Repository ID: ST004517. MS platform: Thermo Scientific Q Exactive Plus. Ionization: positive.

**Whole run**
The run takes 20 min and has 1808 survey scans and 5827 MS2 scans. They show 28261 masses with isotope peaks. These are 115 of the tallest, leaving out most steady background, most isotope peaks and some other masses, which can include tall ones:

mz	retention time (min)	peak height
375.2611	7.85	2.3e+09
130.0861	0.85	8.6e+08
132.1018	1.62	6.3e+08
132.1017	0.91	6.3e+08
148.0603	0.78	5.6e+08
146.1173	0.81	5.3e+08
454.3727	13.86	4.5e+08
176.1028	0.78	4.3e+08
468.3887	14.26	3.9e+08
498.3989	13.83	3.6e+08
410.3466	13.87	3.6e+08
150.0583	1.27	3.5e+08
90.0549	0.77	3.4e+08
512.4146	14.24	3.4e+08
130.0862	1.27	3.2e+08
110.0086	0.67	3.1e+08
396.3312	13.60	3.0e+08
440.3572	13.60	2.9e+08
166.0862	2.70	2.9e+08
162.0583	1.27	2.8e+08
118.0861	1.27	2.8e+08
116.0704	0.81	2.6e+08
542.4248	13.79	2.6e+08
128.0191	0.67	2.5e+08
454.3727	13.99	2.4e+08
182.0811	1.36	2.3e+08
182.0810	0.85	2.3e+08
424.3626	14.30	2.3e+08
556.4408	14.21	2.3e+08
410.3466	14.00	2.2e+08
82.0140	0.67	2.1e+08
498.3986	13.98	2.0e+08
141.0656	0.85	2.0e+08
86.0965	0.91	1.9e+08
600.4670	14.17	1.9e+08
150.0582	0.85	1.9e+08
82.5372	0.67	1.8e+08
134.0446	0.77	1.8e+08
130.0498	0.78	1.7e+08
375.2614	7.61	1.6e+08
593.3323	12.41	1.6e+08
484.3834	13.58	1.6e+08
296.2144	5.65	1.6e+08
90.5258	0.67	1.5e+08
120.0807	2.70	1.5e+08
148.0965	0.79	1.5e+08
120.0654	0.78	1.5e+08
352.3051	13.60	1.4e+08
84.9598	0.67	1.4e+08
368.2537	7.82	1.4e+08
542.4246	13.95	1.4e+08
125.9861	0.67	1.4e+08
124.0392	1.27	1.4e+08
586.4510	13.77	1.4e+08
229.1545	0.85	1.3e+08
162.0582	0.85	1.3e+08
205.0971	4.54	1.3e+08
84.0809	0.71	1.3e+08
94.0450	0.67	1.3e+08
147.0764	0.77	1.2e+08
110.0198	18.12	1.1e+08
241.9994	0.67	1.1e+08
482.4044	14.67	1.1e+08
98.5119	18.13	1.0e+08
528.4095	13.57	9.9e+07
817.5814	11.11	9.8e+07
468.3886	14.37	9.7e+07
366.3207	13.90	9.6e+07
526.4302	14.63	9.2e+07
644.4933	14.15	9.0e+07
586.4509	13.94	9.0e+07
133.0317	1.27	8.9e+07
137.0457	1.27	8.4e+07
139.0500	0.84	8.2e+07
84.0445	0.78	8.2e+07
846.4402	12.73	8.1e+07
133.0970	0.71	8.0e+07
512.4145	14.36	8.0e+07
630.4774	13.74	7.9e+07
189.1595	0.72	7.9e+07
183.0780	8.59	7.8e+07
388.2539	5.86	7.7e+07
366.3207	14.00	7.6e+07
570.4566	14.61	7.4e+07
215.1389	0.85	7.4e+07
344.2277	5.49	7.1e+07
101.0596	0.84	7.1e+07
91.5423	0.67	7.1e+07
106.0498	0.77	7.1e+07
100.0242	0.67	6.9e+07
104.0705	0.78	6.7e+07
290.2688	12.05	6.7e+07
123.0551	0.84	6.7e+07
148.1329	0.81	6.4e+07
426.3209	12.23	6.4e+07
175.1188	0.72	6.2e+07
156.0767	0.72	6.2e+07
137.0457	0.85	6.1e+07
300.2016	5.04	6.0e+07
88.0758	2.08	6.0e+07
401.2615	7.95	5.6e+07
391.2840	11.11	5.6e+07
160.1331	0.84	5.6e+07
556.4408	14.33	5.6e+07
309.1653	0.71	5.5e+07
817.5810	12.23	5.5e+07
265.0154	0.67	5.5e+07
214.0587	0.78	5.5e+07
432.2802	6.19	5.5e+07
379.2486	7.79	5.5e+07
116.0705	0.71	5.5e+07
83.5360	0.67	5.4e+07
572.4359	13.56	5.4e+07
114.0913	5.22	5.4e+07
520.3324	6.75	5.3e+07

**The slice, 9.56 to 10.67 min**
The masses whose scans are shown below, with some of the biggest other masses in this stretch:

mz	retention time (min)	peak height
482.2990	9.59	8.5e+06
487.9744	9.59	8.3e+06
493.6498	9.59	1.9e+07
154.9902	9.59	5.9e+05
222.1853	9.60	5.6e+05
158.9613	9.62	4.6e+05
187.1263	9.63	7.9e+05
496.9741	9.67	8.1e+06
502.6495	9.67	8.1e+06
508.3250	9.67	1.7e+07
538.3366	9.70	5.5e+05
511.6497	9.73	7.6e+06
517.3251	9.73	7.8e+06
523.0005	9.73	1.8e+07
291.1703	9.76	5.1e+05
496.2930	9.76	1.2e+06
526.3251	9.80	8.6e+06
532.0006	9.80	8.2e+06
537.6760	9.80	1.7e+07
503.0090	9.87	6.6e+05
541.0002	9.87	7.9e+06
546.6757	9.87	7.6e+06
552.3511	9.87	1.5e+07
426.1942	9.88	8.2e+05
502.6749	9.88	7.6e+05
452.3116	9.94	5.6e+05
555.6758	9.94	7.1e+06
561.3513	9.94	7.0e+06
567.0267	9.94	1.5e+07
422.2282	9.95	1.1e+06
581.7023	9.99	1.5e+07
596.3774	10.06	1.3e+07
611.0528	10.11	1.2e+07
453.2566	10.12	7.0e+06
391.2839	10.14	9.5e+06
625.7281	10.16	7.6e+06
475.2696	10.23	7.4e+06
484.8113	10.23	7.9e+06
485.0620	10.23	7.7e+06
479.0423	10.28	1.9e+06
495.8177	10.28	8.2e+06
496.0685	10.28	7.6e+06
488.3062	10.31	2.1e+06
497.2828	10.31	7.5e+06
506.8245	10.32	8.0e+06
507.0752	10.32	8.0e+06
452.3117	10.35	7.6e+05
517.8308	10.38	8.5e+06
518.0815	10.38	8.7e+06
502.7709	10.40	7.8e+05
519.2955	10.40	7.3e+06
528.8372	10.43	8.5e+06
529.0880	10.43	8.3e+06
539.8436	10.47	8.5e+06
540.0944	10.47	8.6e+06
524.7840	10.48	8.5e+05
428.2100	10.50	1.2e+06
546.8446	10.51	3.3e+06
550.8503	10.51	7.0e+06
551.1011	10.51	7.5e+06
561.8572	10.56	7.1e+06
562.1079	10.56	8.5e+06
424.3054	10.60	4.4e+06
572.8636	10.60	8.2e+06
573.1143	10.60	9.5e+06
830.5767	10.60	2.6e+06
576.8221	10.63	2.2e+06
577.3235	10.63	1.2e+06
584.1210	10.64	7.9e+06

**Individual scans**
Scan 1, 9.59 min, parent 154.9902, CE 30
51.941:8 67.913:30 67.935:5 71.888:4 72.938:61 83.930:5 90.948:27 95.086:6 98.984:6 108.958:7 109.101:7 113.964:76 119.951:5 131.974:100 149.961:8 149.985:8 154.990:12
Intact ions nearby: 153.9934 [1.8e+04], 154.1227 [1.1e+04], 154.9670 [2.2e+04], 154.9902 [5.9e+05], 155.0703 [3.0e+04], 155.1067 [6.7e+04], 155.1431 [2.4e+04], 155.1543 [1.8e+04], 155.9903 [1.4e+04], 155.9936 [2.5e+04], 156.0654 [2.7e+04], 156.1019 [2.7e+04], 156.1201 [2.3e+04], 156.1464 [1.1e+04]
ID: Reads as inorganic or metal-containing ion. Estimated probability 0.80.

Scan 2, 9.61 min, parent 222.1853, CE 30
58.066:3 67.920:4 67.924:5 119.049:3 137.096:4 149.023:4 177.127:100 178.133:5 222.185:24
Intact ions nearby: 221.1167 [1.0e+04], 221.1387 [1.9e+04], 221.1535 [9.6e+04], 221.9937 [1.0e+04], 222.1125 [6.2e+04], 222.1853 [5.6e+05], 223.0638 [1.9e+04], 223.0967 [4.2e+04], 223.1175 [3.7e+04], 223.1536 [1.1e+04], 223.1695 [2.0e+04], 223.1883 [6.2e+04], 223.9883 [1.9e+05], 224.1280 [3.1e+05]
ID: The ion is C14H24NO+. Estimated probability 0.99.
Peak formulas, by exact mass:
  177.127 C12H17O+ (loss of C2H7N)
  222.185 precursor

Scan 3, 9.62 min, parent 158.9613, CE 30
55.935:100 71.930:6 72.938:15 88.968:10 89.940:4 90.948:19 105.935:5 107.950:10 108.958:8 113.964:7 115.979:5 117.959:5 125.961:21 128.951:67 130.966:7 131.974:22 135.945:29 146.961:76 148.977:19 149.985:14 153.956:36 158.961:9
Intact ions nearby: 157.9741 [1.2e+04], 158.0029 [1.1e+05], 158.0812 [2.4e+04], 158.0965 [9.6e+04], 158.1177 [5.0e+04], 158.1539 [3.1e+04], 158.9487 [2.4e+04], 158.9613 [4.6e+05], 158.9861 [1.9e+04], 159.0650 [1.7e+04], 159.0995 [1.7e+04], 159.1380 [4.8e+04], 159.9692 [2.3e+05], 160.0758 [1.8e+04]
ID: Reads as salt cluster ion. Estimated probability 0.80.

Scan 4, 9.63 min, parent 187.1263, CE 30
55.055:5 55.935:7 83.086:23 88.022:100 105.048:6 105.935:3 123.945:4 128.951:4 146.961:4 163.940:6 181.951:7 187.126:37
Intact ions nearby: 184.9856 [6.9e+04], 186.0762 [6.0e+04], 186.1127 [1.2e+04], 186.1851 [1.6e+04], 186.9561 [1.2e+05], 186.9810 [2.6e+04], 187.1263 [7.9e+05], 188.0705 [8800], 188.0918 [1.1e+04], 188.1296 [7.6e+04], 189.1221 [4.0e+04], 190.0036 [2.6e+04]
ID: Tentatively 3-cyclohexyl-1,1-dimethylthiourea, CN(C)C(=S)NC1CCCCC1 or a related isomer (C9H18N2S, [M+H]+). Estimated probability 0.52.
Chance of each structure for C9H18N2S [M+H]+:
  0.47 3-cyclohexyl-1,1-dimethylthiourea, CN(C)C(=S)NC1CCCCC1
  0.53 not listed
Peak formulas, by exact mass:
  55.055 C4H7+ (loss of C5H12N2S)
  83.086 C6H11+ (loss of C3H8N2S)
  88.022 C3H6NS+ (loss of C6H13N)
  105.048 C3H9N2S+ (loss of C6H10)
  187.126 precursor

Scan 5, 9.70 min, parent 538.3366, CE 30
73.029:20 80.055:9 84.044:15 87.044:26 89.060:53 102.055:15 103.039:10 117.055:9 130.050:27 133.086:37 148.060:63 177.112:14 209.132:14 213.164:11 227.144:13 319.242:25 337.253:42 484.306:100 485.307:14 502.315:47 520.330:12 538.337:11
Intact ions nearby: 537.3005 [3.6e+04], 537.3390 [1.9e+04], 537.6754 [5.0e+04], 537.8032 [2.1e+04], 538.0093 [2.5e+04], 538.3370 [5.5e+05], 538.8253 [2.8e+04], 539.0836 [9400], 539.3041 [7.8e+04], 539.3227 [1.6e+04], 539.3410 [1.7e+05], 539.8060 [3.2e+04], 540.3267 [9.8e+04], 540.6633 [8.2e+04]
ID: Level 3: C29H47NO8 | [M+H]+ | Glu-CA or isomer | CC(CCC(=O)NC(CCC(=O)O)C(=O)O)C1CCC2C3C(O)CC4CC(O)CCC4(C)C3CC(O)C12C The isomer Glu-aMCA (CC(CCC(=O)NC(CCC(=O)O)C(=O)O)C1CCC2C3C(O)C(O)C4CC(O)CCC4(C)C3CCC12C) fits about as well.
Peak formulas, by exact mass:
  84.044 C4H6NO+
  102.055 C4H8NO2+
  130.050 C5H8NO3+
  148.060 C5H10NO4+
  209.132 C16H17+
  213.164 C16H21+
  227.144 C16H19O+
  484.306 C29H42NO5+ (loss of 3 H2O)
  502.315 C29H44NO6+ (loss of 2 H2O)
  538.337 precursor

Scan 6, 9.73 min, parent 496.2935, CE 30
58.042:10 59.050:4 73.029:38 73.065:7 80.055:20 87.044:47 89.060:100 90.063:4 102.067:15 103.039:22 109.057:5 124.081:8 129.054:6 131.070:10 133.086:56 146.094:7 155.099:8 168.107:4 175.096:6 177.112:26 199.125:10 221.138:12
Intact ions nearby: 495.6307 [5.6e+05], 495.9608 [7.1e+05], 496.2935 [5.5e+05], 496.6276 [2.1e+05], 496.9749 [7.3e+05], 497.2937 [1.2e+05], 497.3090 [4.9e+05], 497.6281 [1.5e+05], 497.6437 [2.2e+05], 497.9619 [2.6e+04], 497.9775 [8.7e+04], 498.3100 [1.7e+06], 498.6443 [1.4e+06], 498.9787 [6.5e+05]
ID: Low-mass fragments fit 131.070 C6H11O3+, 129.054 C6H9O3+, 103.039 C4H7O3+, 89.060 C4H9O2+, 87.044 C4H7O2+, 73.065 C4H9O+, 73.029 C3H5O2+. The spectrum may be mixed.

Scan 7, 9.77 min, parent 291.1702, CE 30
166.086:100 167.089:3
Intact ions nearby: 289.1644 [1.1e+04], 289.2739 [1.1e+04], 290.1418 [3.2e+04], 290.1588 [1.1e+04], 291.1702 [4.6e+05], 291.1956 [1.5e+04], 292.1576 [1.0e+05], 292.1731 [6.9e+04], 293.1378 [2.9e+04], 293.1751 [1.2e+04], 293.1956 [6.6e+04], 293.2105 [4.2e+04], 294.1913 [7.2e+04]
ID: Level 4: C16H22N2O3 | [M+H]+.
Peak formulas, by exact mass:
  166.086 C9H12NO2+ (loss of C7H11NO)

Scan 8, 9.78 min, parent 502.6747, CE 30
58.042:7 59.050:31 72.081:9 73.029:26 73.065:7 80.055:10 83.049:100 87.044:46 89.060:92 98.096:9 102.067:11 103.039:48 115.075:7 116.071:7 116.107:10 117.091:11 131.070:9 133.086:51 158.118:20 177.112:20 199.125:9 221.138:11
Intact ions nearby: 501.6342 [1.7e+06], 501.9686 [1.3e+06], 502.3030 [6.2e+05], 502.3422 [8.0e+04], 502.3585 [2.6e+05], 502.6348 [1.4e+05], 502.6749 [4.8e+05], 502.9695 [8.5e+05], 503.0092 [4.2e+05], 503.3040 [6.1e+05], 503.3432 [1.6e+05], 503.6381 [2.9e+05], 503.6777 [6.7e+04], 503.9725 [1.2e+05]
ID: Low-mass fragments fit 158.118 C8H16NO2+, 131.070 C6H11O3+, 117.091 C6H13O2+, 116.107 C6H14NO+, 116.071 C5H10NO2+, 115.075 C6H11O2+, 103.039 C4H7O3+, 98.096 C6H12N+, 89.060 C4H9O2+, 87.044 C4H7O2+, 83.049 C5H7O+, 73.065 C4H9O+, 73.029 C3H5O2+, 72.081 C4H10N+, 59.050 C3H7O+. The spectrum may be mixed.

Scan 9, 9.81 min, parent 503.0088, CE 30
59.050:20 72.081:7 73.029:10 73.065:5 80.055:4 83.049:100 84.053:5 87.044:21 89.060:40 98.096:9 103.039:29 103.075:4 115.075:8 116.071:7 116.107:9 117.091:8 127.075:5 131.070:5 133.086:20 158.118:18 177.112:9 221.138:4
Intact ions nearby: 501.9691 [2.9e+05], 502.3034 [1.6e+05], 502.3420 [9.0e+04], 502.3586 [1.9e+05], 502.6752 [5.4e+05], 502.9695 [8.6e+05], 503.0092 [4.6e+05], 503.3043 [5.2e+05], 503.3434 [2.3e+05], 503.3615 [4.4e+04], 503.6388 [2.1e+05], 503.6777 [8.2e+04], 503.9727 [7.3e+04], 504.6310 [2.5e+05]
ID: Candidate ion formulas, none certain: C13H17N2O15P2+ 0.11. Low-mass fragments fit 158.118 C8H16NO2+, 127.075 C7H11O2+, 117.091 C6H13O2+, 116.107 C6H14NO+, 116.071 C5H10NO2+, 115.075 C6H11O2+, 103.039 C4H7O3+, 98.096 C6H12N+, 89.060 C4H9O2+, 87.044 C4H7O2+, 83.049 C5H7O+, 73.065 C4H9O+, 73.029 C3H5O2+, 72.081 C4H10N+, 59.050 C3H7O+. The spectrum may be mixed.

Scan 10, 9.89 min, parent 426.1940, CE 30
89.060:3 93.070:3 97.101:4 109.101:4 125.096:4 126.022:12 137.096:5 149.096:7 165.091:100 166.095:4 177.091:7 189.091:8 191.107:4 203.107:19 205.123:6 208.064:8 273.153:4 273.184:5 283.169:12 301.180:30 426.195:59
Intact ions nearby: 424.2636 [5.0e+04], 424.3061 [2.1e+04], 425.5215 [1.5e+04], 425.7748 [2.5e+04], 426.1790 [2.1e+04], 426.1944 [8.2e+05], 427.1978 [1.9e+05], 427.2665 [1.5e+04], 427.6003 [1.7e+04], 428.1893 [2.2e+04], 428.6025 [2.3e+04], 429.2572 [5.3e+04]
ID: Likely formula C21H31NO6S ([M+H]+, ion C21H32NO6S+). Estimated probability 0.82.
Peak formulas, by exact mass:
  97.101 C7H13+
  109.101 C8H13+
  125.096 C8H13O+
  126.022 C2H8NO3S+
  137.096 C9H13O+
  149.096 C10H13O+
  165.091 C10H13O2+
  177.091 C11H13O2+
  189.091 C12H13O2+
  203.107 C13H15O2+
  205.123 C13H17O2+
  208.064 C7H14NO4S+
  273.184 C18H25O2+ (loss of C3H7NO4S)
  283.169 C19H23O2+
  301.180 C19H25O3+ (loss of C2H7NO3S)
  426.195 precursor

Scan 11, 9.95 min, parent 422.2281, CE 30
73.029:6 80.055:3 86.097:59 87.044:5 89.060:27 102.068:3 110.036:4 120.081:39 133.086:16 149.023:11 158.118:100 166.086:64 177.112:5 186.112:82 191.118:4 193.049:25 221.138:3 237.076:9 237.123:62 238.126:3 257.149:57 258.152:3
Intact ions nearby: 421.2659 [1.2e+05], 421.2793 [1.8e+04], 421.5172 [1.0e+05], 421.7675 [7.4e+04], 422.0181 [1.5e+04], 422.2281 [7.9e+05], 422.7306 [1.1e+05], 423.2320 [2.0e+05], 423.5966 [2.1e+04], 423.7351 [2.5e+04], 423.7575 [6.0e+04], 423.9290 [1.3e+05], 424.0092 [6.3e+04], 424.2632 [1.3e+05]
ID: Ion formula probably C21H32N3O6+. Estimated probability 0.87.
Chance of each structure for C21H31N3O6 [M+H]+:
  0.09 CCC(C)C(NC(=O)C(C)O)C(=O)NC(C)C(=O)NC(Cc1ccccc1)C(=O)O (in silico)
  0.08 CC(C)CC(NC(=O)C(C)O)C(=O)NC(C)C(=O)NC(Cc1ccccc1)C(=O)O (in silico)
  0.83 not listed
Peak formulas, by exact mass:
  73.029 C3H5O2+
  86.097 C5H12N+
  87.044 C4H7O2+
  120.081 C8H10N+
  149.023 C8H5O3+
  158.118 C8H16NO2+
  166.086 C9H12NO2+
  186.112 C9H16NO3+
  193.049 C10H9O4+
  237.076 C12H13O5+ (loss of C9H19N3O)
  237.123 C12H17N2O3+ (loss of C9H15NO3)
  257.149 C12H21N2O4+ (loss of C9H11NO2)

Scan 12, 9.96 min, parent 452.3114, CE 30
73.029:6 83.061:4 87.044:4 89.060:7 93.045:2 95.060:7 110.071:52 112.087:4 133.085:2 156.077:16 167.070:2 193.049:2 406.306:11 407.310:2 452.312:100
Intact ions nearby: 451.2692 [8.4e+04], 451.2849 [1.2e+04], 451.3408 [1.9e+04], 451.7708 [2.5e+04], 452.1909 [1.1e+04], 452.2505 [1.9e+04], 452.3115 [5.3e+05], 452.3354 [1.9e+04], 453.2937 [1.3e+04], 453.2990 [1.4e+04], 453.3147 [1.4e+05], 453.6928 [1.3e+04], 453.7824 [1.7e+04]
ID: Likely formula C24H41N3O5 ([M+H]+, ion C24H42N3O5+). Estimated probability 0.89. Class: Carboxylic acids and derivatives.
Chance of each structure for C24H41N3O5 [M+H]+:
  0.09 O=C(O)CCCCCCCCCCCCCCCCC(=O)NC(Cc1cnc[nH]1)C(=O)O (in silico)
  0.05 O=C(CCCCCCCC1OC1CCCCCCCCO)NC(Cc1cnc[nH]1)C(=O)O (in silico)
  0.86 not listed
Peak formulas, by exact mass:
  73.029 C3H5O2+
  83.061 C4H7N2+
  87.044 C4H7O2+
  95.060 C5H7N2+
  110.071 C5H8N3+
  112.087 C5H10N3+
  156.077 C6H10N3O2+
  167.070 C9H11O3+
  406.306 C23H40N3O3+ (loss of CH2O2)
  452.312 precursor

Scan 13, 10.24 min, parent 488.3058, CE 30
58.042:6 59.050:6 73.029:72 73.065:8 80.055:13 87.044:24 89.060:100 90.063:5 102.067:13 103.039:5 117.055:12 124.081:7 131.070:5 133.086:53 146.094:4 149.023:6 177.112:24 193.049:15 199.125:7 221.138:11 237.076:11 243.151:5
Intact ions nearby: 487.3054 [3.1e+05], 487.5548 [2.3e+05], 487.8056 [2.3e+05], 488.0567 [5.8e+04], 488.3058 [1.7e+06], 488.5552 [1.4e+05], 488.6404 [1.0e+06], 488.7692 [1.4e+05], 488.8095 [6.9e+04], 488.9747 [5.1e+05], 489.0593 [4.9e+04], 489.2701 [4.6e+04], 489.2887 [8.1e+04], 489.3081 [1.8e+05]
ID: The ion is C21H46NO11+. Estimated probability 0.96.
Chance of each structure:
  0.13 CCOC(=O)CCOCCOCCOCCOCCOCCOCCOCCOCCO as [M+NH4]+
  0.07 OCCOCCOCCOCCOCCOCCOCCOCCOCCOCC1CO1 as [M+NH4]+
  0.03 NCOCCOCCOCCOCCOCCOCCOCCOCCOCCOCCO as [M+H]+
  0.03 O=CCCOCCOCCOCCOCCOCCOCCOCCOCCOCCO as [M+NH4]+ (in silico)
  0.74 not listed
Peak formulas, by exact mass:
  59.050 C3H7O+
  73.029 C3H5O2+
  73.065 C4H9O+
  87.044 C4H7O2+
  89.060 C4H9O2+
  103.039 C4H7O3+
  117.055 C5H9O3+
  131.070 C6H11O3+
  149.023 C8H5O3+
  177.112 C8H17O4+
  193.049 C10H9O4+
  221.138 C10H21O5+
  237.076 C12H13O5+

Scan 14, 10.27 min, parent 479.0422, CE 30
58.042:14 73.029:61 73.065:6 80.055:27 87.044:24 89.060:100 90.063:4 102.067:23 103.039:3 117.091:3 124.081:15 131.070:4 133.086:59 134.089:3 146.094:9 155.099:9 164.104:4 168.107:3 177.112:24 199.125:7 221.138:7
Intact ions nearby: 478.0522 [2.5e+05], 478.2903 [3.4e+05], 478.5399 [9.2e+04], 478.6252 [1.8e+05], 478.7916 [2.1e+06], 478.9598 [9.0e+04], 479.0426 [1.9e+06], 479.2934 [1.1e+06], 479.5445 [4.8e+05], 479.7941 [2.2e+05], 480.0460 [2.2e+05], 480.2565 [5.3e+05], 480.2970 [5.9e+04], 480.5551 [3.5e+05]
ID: Candidate ion formulas, none certain: C13H20O17P+ 0.28. Low-mass fragments fit 89.060 C4H9O2+, 87.044 C4H7O2+, 73.065 C4H9O+, 73.029 C3H5O2+. The spectrum may be mixed.

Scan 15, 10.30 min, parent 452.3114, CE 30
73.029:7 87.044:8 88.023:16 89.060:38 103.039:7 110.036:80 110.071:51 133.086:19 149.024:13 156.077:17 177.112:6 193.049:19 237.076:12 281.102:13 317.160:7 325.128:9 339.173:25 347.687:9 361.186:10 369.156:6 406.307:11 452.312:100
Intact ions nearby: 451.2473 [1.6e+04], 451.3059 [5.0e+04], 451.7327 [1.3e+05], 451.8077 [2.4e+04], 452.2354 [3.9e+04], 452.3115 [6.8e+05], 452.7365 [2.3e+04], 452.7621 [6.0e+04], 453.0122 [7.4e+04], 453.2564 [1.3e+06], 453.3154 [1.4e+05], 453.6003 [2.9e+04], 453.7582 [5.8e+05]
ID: Likely formula C24H41N3O5 ([M+H]+, ion C24H42N3O5+). Estimated probability 0.89.
Chance of each structure for C24H41N3O5 [M+H]+:
  0.19 O=C(O)CCCCCCCCCCCCCCCCC(=O)NC(Cc1cnc[nH]1)C(=O)O (in silico)
  0.81 not listed
Peak formulas, by exact mass:
  73.029 C3H5O2+
  87.044 C4H7O2+
  103.039 C4H7O3+
  110.036 C6H6O2+•
  110.071 C5H8N3+
  149.024 C8H5O3+
  156.077 C6H10N3O2+
  193.049 C10H9O4+
  237.076 C12H13O5+
  406.307 C23H40N3O3+ (loss of CH2O2)
  452.312 precursor

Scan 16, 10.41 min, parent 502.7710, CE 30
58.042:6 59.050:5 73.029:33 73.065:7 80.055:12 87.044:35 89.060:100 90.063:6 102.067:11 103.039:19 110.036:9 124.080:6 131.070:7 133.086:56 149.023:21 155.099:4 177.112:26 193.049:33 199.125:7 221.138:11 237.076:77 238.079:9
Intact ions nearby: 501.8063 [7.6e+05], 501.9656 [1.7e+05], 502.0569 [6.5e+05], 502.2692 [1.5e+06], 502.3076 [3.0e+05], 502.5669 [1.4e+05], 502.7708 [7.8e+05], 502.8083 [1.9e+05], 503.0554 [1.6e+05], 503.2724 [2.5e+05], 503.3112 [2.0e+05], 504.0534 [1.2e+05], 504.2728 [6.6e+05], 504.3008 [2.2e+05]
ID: Low-mass fragments fit 131.070 C6H11O3+, 103.039 C4H7O3+, 89.060 C4H9O2+, 87.044 C4H7O2+, 73.065 C4H9O+, 73.029 C3H5O2+. The spectrum may be mixed.

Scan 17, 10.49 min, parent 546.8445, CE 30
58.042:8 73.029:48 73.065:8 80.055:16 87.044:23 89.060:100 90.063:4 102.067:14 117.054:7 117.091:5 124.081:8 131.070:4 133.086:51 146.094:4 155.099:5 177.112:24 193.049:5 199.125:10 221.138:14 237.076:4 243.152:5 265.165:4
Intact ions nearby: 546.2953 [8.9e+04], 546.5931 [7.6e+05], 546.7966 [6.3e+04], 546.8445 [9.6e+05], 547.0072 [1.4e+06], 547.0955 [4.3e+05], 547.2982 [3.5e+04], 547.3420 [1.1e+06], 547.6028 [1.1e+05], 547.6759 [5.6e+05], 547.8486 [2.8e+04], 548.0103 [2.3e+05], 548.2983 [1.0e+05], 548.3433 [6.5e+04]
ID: Low-mass fragments fit 117.054 C5H9O3+, 89.060 C4H9O2+, 87.044 C4H7O2+, 73.065 C4H9O+, 73.029 C3H5O2+. The spectrum may be mixed.

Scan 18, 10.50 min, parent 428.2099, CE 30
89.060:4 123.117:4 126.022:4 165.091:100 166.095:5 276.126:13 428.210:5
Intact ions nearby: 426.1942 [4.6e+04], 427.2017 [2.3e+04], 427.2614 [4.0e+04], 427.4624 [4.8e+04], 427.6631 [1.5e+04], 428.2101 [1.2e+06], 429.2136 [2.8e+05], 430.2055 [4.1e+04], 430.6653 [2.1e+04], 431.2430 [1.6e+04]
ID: Likely formula C21H33NO6S ([M+H]+, ion C21H34NO6S+). Estimated probability 0.90.
Chance of each structure for C21H33NO6S [M+H]+:
  0.23 Cc1c(C)c2c(c(C)c1O)CCC(C)(CCCC(C)C(=O)NCCS(=O)(=O)O)O2 (in silico)
  0.77 not listed
Peak formulas, by exact mass:
  123.117 C9H15+
  165.091 C10H13O2+
  276.126 C12H22NO4S+ (loss of C9H12O2)
  428.210 precursor

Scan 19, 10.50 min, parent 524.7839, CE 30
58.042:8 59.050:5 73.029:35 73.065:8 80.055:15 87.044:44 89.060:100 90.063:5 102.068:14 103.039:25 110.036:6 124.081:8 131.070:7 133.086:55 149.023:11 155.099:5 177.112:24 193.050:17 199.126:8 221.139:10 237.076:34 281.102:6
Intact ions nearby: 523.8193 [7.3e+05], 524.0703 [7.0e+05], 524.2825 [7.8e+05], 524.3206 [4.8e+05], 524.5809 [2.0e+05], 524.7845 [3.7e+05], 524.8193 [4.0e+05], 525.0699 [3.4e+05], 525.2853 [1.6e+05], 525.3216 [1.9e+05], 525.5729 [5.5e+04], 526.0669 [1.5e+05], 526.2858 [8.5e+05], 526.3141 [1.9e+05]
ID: Low-mass fragments fit 131.070 C6H11O3+, 103.039 C4H7O3+, 89.060 C4H9O2+, 87.044 C4H7O2+, 73.065 C4H9O+, 73.029 C3H5O2+. The spectrum may be mixed.

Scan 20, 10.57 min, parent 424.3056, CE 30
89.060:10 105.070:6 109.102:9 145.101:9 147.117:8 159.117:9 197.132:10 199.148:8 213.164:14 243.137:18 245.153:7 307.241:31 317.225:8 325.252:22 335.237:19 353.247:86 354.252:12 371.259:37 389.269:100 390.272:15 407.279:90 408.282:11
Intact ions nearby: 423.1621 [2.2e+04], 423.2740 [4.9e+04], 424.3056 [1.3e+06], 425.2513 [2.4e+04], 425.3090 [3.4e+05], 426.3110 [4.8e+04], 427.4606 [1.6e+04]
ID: [M+NH4]+ of C24H38O5; best candidate, uncertain: 3-alpha-7-beta-12-keto, CC(CCC(=O)O)C1CCC2C3C(O)CC4CC(O)CCC4(C)C3CC(=O)C12C. Estimated probability 0.62. Class: Steroids and steroid derivatives.
Chance of each structure for C24H38O5 [M+NH4]+:
  0.62 3-alpha-7-beta-12-keto, CC(CCC(=O)O)C1CCC2C3C(O)CC4CC(O)CCC4(C)C3CC(=O)C12C
  0.38 not listed
Peak formulas, by exact mass:
  105.070 C8H9+
  109.102 C8H13+
  145.101 C11H13+
  147.117 C11H15+
  159.117 C12H15+
  197.132 C15H17+
  199.148 C15H19+
  213.164 C16H21+
  307.241 C23H31+
  325.252 C23H33O+
  335.237 C24H31O+
  353.247 C24H33O2+
  371.259 C24H35O3+ (loss of 2 H2O + NH3)
  389.269 C24H37O4+ (loss of H2O + NH3)
  407.279 C24H39O5+ (loss of NH3)

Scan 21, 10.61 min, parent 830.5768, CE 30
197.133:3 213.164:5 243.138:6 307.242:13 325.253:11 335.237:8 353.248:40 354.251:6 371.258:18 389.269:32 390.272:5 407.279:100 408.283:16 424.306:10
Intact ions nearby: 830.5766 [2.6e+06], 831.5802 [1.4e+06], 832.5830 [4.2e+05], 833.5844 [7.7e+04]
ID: Elutes with scan 20, and together they fit one molecule, C24H38O5, as [M+NH4]+ there and [2M+NH4]+ here. [2M+NH4]+ of C24H38O5; best candidate, uncertain: 3-alpha-7-beta-12-keto, CC(CCC(=O)O)C1CCC2C3C(O)CC4CC(O)CCC4(C)C3CC(=O)C12C. Estimated probability 0.51. Class: Steroids and steroid derivatives. This ion alone may not settle the call.
Peak formulas, by exact mass:
  213.164 C16H21+
  243.138 C16H19O2+
  307.242 C23H31+
  325.253 C23H33O+
  335.237 C24H31O+
  353.248 C24H33O2+
  371.258 C24H35O3+
  389.269 C24H37O4+
  407.279 C24H39O5+
  424.306 C24H42NO5+

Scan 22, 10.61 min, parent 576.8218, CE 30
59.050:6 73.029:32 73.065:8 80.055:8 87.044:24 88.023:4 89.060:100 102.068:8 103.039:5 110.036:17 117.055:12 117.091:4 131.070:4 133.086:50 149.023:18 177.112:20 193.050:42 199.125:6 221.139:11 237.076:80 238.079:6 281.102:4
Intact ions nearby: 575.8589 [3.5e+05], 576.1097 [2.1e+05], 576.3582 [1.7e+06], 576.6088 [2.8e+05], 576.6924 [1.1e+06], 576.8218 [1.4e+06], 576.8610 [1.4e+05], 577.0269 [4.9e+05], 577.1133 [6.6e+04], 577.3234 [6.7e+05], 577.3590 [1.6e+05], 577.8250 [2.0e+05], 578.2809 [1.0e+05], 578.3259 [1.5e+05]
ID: Low-mass fragments fit 117.055 C5H9O3+, 103.039 C4H7O3+, 89.060 C4H9O2+, 87.044 C4H7O2+, 73.065 C4H9O+, 73.029 C3H5O2+, 59.050 C3H7O+. The spectrum may be mixed.

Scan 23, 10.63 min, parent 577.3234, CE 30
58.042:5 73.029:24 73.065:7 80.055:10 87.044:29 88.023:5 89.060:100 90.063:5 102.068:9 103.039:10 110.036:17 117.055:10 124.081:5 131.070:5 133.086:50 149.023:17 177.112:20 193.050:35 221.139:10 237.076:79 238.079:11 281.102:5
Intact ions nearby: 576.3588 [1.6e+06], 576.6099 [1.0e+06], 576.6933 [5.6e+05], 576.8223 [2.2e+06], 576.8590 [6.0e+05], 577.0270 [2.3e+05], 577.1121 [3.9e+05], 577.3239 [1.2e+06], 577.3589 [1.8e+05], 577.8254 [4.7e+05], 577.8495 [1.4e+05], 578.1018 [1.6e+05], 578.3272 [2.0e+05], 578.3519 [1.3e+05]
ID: Candidate ion formulas, none certain: C29H45N4O8+ 0.19. Low-mass fragments fit 117.055 C5H9O3+, 103.039 C4H7O3+, 89.060 C4H9O2+, 87.044 C4H7O2+, 73.065 C4H9O+, 73.029 C3H5O2+. The spectrum may be mixed.

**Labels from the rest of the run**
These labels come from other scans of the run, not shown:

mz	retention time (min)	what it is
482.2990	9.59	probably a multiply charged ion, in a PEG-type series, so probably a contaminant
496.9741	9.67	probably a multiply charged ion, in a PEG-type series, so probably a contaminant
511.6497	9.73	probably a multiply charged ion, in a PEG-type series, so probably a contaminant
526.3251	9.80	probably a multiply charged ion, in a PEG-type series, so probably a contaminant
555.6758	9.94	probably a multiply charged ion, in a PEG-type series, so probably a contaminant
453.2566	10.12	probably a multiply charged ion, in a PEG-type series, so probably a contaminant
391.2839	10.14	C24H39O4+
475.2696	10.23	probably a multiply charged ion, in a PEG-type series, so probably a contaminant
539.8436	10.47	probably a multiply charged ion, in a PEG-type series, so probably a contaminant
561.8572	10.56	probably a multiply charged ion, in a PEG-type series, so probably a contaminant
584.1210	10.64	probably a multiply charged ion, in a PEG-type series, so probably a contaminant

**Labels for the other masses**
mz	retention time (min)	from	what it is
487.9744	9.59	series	likely an ethoxylated polymer, one of a series 44.026 Da apart in neutral mass
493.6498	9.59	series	likely an ethoxylated polymer, one of a series 44.026 Da apart in neutral mass
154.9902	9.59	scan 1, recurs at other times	probably an inorganic or metal-containing ion (perhaps background, or a peak's tail)
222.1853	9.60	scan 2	C14H24NO+
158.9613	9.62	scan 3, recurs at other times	probably a salt cluster ion (perhaps background, or a peak's tail)
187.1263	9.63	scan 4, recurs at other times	tentatively 3-cyclohexyl-1,1-dimethylthiourea or an isomer, C9H18N2S [M+H]+ (perhaps background, or a peak's tail)
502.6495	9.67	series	likely an ethoxylated polymer, one of a series 44.026 Da apart in neutral mass
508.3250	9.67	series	likely an ethoxylated polymer, one of a series 44.026 Da apart in neutral mass
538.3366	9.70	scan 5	tentatively Glu-CA or an isomer, C29H47NO8 [M+H]+
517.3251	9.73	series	likely an ethoxylated polymer, one of a series 44.026 Da apart in neutral mass
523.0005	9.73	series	likely an ethoxylated polymer, one of a series 44.026 Da apart in neutral mass
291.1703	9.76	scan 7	probably C16H22N2O3 [M+H]+
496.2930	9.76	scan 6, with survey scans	probably an isotope peak of 495.9593
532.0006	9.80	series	likely an ethoxylated polymer, one of a series 44.026 Da apart in neutral mass
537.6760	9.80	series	likely an ethoxylated polymer, one of a series 44.026 Da apart in neutral mass
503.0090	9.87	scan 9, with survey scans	probably an isotope peak of 502.6749
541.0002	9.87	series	likely an ethoxylated polymer, one of a series 44.026 Da apart in neutral mass
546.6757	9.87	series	likely an ethoxylated polymer, one of a series 44.026 Da apart in neutral mass
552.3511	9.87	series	likely an ethoxylated polymer, one of a series 44.026 Da apart in neutral mass
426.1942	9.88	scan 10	probably C21H31NO6S [M+H]+
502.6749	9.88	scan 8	unassigned
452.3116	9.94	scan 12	probably C24H41N3O5 [M+H]+
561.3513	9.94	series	likely an ethoxylated polymer, one of a series 44.026 Da apart in neutral mass
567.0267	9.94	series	likely an ethoxylated polymer, one of a series 44.026 Da apart in neutral mass
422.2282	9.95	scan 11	tentatively C21H32N3O6+
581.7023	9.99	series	likely an ethoxylated polymer, one of a series 44.026 Da apart in neutral mass
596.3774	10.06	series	likely an ethoxylated polymer, one of a series 44.026 Da apart in neutral mass
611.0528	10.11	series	likely an ethoxylated polymer, one of a series 44.026 Da apart in neutral mass
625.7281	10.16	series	likely an ethoxylated polymer, one of a series 44.026 Da apart in neutral mass
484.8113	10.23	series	likely an ethoxylated polymer, one of a series 44.026 Da apart in neutral mass
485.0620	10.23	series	likely an ethoxylated polymer, one of a series 44.026 Da apart in neutral mass
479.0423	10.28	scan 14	unassigned
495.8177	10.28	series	likely an ethoxylated polymer, one of a series 44.026 Da apart in neutral mass
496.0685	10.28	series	likely an ethoxylated polymer, one of a series 44.026 Da apart in neutral mass
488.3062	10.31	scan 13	C21H46NO11+
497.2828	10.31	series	likely an ethoxylated polymer, one of a series 44.026 Da apart in neutral mass
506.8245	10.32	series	likely an ethoxylated polymer, one of a series 44.026 Da apart in neutral mass
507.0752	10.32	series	likely an ethoxylated polymer, one of a series 44.026 Da apart in neutral mass
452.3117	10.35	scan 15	probably C24H41N3O5 [M+H]+
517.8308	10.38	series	likely an ethoxylated polymer, one of a series 44.026 Da apart in neutral mass
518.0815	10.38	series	likely an ethoxylated polymer, one of a series 44.026 Da apart in neutral mass
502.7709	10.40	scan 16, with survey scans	probably an isotope peak of 502.2692
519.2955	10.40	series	likely an ethoxylated polymer, one of a series 44.026 Da apart in neutral mass
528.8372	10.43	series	likely an ethoxylated polymer, one of a series 44.026 Da apart in neutral mass
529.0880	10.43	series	likely an ethoxylated polymer, one of a series 44.026 Da apart in neutral mass
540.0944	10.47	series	likely an ethoxylated polymer, one of a series 44.026 Da apart in neutral mass
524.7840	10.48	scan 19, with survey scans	probably an isotope peak of 524.2822
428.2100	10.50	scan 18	probably C21H33NO6S [M+H]+
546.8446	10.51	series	likely an ethoxylated polymer, one of a series 44.026 Da apart in neutral mass
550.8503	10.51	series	likely an ethoxylated polymer, one of a series 44.026 Da apart in neutral mass
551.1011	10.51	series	likely an ethoxylated polymer, one of a series 44.026 Da apart in neutral mass
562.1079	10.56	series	likely an ethoxylated polymer, one of a series 44.026 Da apart in neutral mass
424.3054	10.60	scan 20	tentatively 3-alpha-7-beta-12-keto, C24H38O5 [M+NH4]+
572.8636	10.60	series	likely an ethoxylated polymer, one of a series 44.026 Da apart in neutral mass
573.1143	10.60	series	likely an ethoxylated polymer, one of a series 44.026 Da apart in neutral mass
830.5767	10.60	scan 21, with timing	probably [2M+NH4]+ of the molecule that gives 424.3054 (tentatively 3-alpha-7-beta-12-keto)
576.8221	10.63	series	likely an ethoxylated polymer, one of a series 44.026 Da apart in neutral mass
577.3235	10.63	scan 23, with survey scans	probably an isotope peak of 576.8221

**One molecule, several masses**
- At 10.60 min, 2 masses probably come from one molecule, tentatively 3-alpha-7-beta-12-keto (C24H38O5): 424.3054 [M+NH4]+ and 830.5767 [2M+NH4]+.